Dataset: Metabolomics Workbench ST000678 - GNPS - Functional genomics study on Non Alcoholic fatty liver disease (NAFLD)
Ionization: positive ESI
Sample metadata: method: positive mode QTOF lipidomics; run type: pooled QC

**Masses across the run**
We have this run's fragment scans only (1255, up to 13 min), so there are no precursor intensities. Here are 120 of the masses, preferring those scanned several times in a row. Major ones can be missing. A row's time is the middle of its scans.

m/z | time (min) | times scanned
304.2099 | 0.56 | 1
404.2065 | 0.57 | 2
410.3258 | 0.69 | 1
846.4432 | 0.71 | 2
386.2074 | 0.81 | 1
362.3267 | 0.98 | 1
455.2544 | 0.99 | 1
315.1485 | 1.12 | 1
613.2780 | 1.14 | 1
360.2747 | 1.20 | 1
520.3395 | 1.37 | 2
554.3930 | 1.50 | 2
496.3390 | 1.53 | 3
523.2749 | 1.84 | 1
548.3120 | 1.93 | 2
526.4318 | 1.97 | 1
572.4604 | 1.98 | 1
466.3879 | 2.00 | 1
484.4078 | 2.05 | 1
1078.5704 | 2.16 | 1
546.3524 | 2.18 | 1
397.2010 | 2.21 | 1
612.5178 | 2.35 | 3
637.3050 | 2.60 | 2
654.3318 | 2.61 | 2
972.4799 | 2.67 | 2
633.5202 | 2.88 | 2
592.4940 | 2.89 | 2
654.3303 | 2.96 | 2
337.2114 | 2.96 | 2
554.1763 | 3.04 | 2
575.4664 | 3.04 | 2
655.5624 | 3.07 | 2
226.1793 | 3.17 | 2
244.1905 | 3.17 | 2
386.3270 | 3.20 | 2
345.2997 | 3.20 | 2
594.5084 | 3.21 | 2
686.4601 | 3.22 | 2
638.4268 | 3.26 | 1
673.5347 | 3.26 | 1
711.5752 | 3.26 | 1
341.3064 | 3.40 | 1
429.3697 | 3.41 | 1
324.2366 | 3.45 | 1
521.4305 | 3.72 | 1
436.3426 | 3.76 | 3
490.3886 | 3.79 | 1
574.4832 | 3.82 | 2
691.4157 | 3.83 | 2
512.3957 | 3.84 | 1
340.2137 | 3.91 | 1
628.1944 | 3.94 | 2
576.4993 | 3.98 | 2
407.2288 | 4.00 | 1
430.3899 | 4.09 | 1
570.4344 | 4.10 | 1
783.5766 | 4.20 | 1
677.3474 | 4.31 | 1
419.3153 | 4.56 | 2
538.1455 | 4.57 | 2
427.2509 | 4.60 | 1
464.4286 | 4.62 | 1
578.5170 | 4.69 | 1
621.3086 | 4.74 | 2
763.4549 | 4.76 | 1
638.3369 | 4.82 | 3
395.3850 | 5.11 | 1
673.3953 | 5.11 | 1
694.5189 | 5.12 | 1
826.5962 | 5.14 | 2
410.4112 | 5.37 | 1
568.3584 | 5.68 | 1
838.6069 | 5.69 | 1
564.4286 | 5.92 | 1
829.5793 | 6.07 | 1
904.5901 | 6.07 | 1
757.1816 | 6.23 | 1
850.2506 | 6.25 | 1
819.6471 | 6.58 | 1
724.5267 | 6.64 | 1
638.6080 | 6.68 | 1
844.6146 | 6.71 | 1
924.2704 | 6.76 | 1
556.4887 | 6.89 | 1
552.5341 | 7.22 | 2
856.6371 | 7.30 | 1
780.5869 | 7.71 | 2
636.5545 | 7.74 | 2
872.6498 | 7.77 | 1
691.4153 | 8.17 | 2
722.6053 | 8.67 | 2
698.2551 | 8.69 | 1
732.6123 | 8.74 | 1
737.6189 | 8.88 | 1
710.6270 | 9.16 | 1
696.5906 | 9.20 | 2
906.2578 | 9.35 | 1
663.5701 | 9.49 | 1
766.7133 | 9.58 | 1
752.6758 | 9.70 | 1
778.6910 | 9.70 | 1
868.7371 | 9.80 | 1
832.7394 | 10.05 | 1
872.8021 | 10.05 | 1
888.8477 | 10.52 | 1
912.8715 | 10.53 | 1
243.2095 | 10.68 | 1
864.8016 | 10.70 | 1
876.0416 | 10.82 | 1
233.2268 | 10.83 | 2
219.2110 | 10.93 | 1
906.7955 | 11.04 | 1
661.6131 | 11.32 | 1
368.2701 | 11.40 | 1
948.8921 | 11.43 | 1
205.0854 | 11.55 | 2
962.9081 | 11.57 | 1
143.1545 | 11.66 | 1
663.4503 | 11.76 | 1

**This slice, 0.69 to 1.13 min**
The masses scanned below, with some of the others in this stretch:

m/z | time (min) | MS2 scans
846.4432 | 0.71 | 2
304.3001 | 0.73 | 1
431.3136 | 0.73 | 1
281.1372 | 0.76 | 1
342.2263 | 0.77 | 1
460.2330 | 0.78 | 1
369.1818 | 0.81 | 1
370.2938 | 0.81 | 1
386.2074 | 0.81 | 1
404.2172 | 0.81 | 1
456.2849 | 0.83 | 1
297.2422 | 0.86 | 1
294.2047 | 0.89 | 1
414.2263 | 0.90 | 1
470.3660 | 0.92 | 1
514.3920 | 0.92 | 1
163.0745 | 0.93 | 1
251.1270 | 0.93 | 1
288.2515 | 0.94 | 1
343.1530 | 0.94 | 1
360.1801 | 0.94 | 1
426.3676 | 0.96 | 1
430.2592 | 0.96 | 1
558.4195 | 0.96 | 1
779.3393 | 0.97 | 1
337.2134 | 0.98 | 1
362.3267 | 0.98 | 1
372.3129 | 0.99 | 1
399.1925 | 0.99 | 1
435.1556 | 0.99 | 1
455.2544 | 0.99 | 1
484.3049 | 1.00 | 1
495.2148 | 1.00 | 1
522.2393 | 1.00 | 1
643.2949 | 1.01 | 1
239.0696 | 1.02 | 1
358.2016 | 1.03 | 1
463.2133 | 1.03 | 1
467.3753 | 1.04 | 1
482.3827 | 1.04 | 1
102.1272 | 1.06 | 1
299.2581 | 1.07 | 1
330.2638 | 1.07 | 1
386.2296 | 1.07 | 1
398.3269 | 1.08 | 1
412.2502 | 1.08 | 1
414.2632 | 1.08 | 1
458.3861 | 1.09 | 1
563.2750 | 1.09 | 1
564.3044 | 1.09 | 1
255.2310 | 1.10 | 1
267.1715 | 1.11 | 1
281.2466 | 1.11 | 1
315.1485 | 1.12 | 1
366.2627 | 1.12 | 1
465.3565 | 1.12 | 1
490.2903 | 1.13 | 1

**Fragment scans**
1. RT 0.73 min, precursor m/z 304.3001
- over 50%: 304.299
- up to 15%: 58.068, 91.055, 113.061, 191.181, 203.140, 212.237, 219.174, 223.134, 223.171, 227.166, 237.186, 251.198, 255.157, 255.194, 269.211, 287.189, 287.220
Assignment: Tentative composition C21H38N+.

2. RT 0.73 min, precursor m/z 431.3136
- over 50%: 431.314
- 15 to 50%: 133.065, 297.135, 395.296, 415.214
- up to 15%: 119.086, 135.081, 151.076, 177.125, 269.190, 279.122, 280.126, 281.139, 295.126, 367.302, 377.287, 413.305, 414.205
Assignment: Likely CC(CCCC(C)C1CCC2C3C(O)CC4=CC(=O)CCC4(C)C3CCC12C)C(=O)O (C27H42O4, [M+H]+). Class: Steroids and steroid derivatives.
Possible structures for C27H42O4 [M+H]+ (probability): CC(CCCC(C)C1CCC2C3C(O)CC4=CC(=O)CCC4(C)C3CCC12C)C(=O)O 0.74 | CC(CCCC(C)C1(O)CCC2C3CCC4=CC(=O)CCC4(C)C3CCC21C)C(=O)O 0.04 | something else 0.22
Annotated peaks: 431.314: precursor | 413.305: C27H41O3+ loss of H2O | 395.296: C27H39O2+ loss of 2 H2O | 367.302: C26H39O+ loss of CH2O2 + H2O | 269.190: C19H25O+ | 135.081: C9H11O+ | 133.065: C9H9O+ | 119.086: C9H11+

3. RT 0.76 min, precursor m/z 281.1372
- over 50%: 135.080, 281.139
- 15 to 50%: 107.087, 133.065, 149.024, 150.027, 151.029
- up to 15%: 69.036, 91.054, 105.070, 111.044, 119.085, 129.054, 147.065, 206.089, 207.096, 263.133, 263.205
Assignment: Ion C15H21O5+, likely [M+H]+ of C15H20O5; structure open.
Annotated peaks: 281.139: precursor | 149.024: C8H5O3+ | 147.065: C6H11O4+ | 135.080: C9H11O+ | 133.065: C9H9O+ | 129.054: C6H9O3+ | 119.085: C9H11+ | 105.070: C8H9+ | 91.054: C7H7+

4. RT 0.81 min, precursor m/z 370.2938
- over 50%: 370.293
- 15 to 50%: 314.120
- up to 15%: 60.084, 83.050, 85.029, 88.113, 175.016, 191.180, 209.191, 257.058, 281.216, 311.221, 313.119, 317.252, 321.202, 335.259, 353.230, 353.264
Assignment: The ion is C21H40NO4+.

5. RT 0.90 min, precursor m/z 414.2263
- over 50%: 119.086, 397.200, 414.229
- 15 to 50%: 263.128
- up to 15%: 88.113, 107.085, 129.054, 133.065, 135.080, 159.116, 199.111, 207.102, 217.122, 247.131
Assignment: Ion C24H32NO5+, likely [M+NH4]+ of C24H28O5; structure open.
Annotated peaks: 414.229: precursor | 397.200: C24H29O5+ loss of NH3 | 263.128: C15H19O4+ | 247.131: C15H19O3+ | 135.080: C9H11O+ | 133.065: C9H9O+ | 119.086: C9H11+ | 107.085: C8H11+

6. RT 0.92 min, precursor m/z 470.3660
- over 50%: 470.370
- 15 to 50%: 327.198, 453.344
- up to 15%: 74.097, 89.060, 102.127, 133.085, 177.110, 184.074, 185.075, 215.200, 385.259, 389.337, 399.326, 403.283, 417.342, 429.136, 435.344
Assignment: Tentative composition C23H52NO8+. This scan alone may not settle the call.
Possible structures for C23H48O8 [M+NH4]+ (probability): CCCCCCCCCOCCOCCOCCOCCOCCOCCOCCO 0.24 | something else 0.76
Annotated peaks: 470.370: precursor | 453.344: C23H49O8+ loss of NH3 | 215.200: C13H27O2+ | 133.085: C6H13O3+ | 89.060: C4H9O2+

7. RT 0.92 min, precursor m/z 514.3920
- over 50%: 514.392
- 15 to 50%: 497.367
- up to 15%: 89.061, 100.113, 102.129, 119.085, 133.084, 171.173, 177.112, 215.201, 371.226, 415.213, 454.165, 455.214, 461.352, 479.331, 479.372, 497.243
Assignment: Tentative composition C25H56NO9+.
Annotated peaks: 514.392: precursor | 497.367: C25H53O9+ loss of NH3 | 371.226: C16H35O9+ | 215.201: C13H27O2+ | 177.112: C8H17O4+ | 119.085: C9H11+

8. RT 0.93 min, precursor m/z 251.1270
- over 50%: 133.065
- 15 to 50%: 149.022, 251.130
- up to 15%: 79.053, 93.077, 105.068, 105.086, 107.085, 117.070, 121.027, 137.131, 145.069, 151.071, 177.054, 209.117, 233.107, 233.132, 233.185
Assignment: Tentative composition C14H19O4+. This scan alone may not settle the call.
Annotated peaks: 251.130: precursor | 209.117: C12H17O3+ loss of C2H2O | 177.054: C10H9O3+ loss of C4H10O | 133.065: C9H9O+ | 107.085: C8H11+

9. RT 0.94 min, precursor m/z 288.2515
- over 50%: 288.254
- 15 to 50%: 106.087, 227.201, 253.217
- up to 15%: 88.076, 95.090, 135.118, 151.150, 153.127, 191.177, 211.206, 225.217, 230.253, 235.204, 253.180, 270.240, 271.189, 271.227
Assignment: Tentative composition C16H34NO3+. This scan alone may not settle the call.
Annotated peaks: 288.254: precursor | 271.227: C16H31O3+ loss of NH3 | 253.217: C16H29O2+ loss of H2O + NH3 | 235.204: C16H27O+ loss of 2 H2O + NH3 | 227.201: C14H27O2+ loss of C2H7NO | 211.206: C14H27O+ loss of C2H7NO2 | 153.127: C10H17O+ | 106.087: C4H12NO2+ | 88.076: C4H10NO+

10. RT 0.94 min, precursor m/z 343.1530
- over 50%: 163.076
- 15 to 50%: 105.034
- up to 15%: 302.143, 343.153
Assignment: [M+H]+ of C20H22O5; best candidate, uncertain: Di(propylene glycol) dibenzoate, CC(COCC(C)OC(=O)c1ccccc1)OC(=O)c1ccccc1. Class: Benzene and substituted derivatives.
Possible structures for C20H22O5 [M+H]+ (probability): Di(propylene glycol) dibenzoate, CC(COCC(C)OC(=O)c1ccccc1)OC(=O)c1ccccc1 0.69 | 2-(2-benzoyloxypropoxy)propyl benzoate, CC(COC(=O)c1ccccc1)OCC(C)OC(=O)c1ccccc1 0.09 | 3-(3-benzoyloxypropoxy)propyl benzoate, O=C(OCCCOCCCOC(=O)c1ccccc1)c1ccccc1 0.08 | 2-(1-benzoyloxypropan-2-yloxy)propyl benzoate, CC(COC(=O)c1ccccc1)OC(C)COC(=O)c1ccccc1 0.08 | something else 0.06
Annotated peaks: 343.153: precursor | 163.076: C10H11O2+ | 105.034: C7H5O+

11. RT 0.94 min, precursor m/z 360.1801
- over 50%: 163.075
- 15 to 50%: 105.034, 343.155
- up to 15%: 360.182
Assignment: Elutes with scan 10, and the two masses fit one molecule, C20H22O5, as [M+H]+ there and [M+NH4]+ here. [M+NH4]+ of C20H22O5; a weak lead is Di(propylene glycol) dibenzoate, CC(COCC(C)OC(=O)c1ccccc1)OC(=O)c1ccccc1 or something close to it.
Possible structures for C20H22O5 [M+NH4]+ (probability): Di(propylene glycol) dibenzoate, CC(COCC(C)OC(=O)c1ccccc1)OC(=O)c1ccccc1 0.40 | 3-(3-benzoyloxypropoxy)propyl benzoate, O=C(OCCCOCCCOC(=O)c1ccccc1)c1ccccc1 0.08 | 2-(2-benzoyloxypropoxy)propyl benzoate, CC(COC(=O)c1ccccc1)OCC(C)OC(=O)c1ccccc1 0.04 | 2-(1-benzoyloxypropan-2-yloxy)propyl benzoate, CC(COC(=O)c1ccccc1)OC(C)COC(=O)c1ccccc1 0.03 | something else 0.45
Annotated peaks: 360.182: precursor | 343.155: C20H23O5+ loss of NH3 | 163.075: C10H11O2+ | 105.034: C7H5O+

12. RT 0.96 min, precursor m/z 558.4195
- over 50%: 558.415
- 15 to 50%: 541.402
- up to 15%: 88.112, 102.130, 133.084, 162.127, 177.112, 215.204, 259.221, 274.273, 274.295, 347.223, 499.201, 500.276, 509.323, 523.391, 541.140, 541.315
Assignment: Low-mass fragments fit 162.127 C11H16N+, 88.112 C5H14N+. No confident formula. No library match.

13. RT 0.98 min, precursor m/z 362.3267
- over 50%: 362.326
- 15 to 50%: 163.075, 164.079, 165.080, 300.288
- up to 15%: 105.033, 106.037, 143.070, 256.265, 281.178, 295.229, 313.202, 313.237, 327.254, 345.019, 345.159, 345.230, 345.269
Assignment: Tentative composition C20H44NO4+.

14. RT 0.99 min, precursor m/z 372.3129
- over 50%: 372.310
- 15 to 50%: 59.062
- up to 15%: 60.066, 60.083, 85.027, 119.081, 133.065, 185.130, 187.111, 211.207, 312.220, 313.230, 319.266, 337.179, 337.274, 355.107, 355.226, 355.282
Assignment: Mass differences fit H2O + NH3 to 337.274. Low-mass fragments fit 119.081 C4H11N2O2+. No confident formula. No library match.

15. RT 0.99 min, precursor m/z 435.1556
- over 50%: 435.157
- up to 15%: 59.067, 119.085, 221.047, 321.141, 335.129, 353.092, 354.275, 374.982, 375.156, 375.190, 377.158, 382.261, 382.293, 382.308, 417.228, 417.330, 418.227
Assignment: Tentative composition C24H28KO5+. This ion alone may not settle the call.

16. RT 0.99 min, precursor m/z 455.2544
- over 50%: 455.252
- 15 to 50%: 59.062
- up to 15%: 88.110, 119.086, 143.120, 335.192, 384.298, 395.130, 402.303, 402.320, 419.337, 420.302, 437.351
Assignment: Tentative composition C26H35N2O5+. This ion alone may not settle the call.

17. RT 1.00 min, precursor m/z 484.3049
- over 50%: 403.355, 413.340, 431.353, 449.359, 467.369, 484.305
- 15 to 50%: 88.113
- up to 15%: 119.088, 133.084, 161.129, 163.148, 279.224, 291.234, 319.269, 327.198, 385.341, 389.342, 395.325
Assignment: Low-mass fragments fit 163.148 C12H19+, 88.113 C5H14N+. No confident formula. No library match.

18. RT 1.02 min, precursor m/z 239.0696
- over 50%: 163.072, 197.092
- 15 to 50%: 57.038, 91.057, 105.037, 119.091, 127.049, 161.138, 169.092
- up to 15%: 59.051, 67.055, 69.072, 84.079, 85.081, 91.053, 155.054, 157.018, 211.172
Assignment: Tentative composition C15H11O3+. The call may need more than this one scan.

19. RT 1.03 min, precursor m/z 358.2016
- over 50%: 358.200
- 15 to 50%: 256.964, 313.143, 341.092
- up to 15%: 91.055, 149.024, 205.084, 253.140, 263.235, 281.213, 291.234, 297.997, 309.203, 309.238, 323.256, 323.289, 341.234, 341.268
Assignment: Tentative composition C21H28NO4+. The call may need more than this one scan.

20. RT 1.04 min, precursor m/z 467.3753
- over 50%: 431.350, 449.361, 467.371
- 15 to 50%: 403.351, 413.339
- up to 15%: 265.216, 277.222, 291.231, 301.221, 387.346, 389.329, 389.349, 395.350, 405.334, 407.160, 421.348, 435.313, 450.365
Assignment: Candidate ion formulas, none certain: C28H51O5+, score 0.77. If right, neutral C28H50O5, [M+H]+. Under C28H51O5+: assigned product ions: 449.361 C28H49O4+, 431.350 C28H47O3+, 413.339 C28H45O2+, 405.334 C26H45O3+, 395.350 C25H47O3+, 387.346 C23H47O4+, 291.231 C19H31O2+, 265.216 C17H29O2+. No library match.

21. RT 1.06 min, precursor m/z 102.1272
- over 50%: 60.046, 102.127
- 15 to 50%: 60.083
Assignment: Tentative composition C6H16N+.

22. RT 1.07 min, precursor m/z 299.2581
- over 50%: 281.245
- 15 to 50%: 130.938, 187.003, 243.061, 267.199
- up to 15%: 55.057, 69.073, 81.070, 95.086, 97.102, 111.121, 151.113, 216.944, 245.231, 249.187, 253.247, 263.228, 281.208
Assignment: The ion is C18H35O3+.

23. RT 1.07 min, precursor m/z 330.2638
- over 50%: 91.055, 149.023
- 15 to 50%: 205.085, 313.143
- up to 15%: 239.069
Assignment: The ion is C18H36NO4+.

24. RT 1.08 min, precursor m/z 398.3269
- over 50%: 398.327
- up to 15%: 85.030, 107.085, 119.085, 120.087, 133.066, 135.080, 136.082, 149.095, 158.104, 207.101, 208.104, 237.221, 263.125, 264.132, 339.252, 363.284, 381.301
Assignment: Tentative composition C23H44NO4+.

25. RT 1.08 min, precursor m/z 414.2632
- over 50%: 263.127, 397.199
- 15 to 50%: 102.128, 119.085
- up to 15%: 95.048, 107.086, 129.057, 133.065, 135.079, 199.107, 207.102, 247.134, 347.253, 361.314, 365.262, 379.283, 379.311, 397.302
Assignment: Low-mass fragments fit 119.085 C9H11+, 102.128 C6H16N+. No confident formula. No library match.

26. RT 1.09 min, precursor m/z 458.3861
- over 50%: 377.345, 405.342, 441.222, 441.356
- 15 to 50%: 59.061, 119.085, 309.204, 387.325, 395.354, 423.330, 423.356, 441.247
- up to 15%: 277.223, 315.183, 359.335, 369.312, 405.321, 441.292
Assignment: Low-mass fragments fit 119.085 C9H11+, 59.061 C2H7N2+. No confident formula. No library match.

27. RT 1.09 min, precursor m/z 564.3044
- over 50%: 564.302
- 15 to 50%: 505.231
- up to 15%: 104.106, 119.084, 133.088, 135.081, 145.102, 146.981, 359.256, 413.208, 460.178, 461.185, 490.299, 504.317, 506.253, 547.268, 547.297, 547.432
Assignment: Mass differences fit C3H9N to 505.231. Low-mass fragments fit 104.106 C5H14NO+. No confident formula. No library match.

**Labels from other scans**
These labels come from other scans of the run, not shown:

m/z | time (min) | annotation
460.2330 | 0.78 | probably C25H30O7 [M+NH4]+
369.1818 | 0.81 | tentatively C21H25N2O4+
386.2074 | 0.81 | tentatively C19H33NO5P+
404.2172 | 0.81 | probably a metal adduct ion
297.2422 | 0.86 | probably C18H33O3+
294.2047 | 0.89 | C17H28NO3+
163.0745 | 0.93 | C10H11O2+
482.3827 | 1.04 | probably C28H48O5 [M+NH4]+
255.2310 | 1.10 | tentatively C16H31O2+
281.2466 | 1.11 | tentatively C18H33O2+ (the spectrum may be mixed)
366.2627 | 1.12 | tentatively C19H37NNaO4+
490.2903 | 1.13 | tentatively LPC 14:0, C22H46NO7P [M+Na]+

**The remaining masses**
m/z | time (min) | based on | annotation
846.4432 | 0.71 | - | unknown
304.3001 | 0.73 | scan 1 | tentatively C21H38N+
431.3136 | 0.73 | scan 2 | likely CC(CCCC(C)C1CCC2C3C(O)CC4=CC(=O)CCC4(C)C3CCC12C)C(=O)O, C27H42O4 [M+H]+
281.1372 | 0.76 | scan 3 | probably C15H20O5 [M+H]+
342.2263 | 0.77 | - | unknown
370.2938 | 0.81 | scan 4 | probably C21H40NO4+
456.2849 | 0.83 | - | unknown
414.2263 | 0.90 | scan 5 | probably C24H28O5 [M+NH4]+
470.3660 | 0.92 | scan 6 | tentatively C23H52NO8+
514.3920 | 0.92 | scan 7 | tentatively C25H56NO9+
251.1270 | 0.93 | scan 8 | tentatively C14H19O4+
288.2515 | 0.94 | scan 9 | tentatively C16H34NO3+
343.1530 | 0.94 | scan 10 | tentatively Di(propylene glycol) dibenzoate, C20H22O5 [M+H]+, usually a lab contaminant
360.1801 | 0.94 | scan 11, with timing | probably [M+NH4]+ of the molecule that gives 343.1530 (tentatively Di(propylene glycol) dibenzoate), usually a lab contaminant
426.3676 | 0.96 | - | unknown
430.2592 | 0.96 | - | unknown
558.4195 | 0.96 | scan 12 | unknown
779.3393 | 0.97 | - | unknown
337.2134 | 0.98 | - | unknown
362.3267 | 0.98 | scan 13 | tentatively C20H44NO4+
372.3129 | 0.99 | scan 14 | unknown
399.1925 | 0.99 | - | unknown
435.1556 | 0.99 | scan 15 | tentatively C24H28KO5+
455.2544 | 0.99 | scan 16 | tentatively C26H35N2O5+
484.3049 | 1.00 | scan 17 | unknown
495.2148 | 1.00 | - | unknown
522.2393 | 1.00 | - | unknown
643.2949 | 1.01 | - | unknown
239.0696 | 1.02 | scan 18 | tentatively C15H11O3+
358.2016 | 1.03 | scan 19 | tentatively C21H28NO4+
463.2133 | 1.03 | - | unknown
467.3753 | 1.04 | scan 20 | unknown
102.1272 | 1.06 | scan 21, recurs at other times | tentatively C6H16N+ (perhaps background, or a peak's tail)
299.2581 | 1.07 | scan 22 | probably C18H35O3+
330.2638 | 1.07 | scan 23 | probably C18H36NO4+
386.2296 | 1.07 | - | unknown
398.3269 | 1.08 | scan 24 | tentatively C23H44NO4+
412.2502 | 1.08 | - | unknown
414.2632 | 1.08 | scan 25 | unknown
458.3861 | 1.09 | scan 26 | unknown
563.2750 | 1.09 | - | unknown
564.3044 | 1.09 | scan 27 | unknown
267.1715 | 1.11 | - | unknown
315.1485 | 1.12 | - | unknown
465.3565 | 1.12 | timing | probably [M+H]+ of the molecule that gives 482.3827 (C28H48O5)

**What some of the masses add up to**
- At 0.94 min, 2 masses probably come from one molecule, tentatively Di(propylene glycol) dibenzoate (C20H22O5), usually a lab contaminant: 343.1530 [M+H]+ and 360.1801 [M+NH4]+.
- At 1.04 min, 2 masses probably come from one molecule, C28H48O5: 482.3827 [M+NH4]+ and 465.3565 [M+H]+.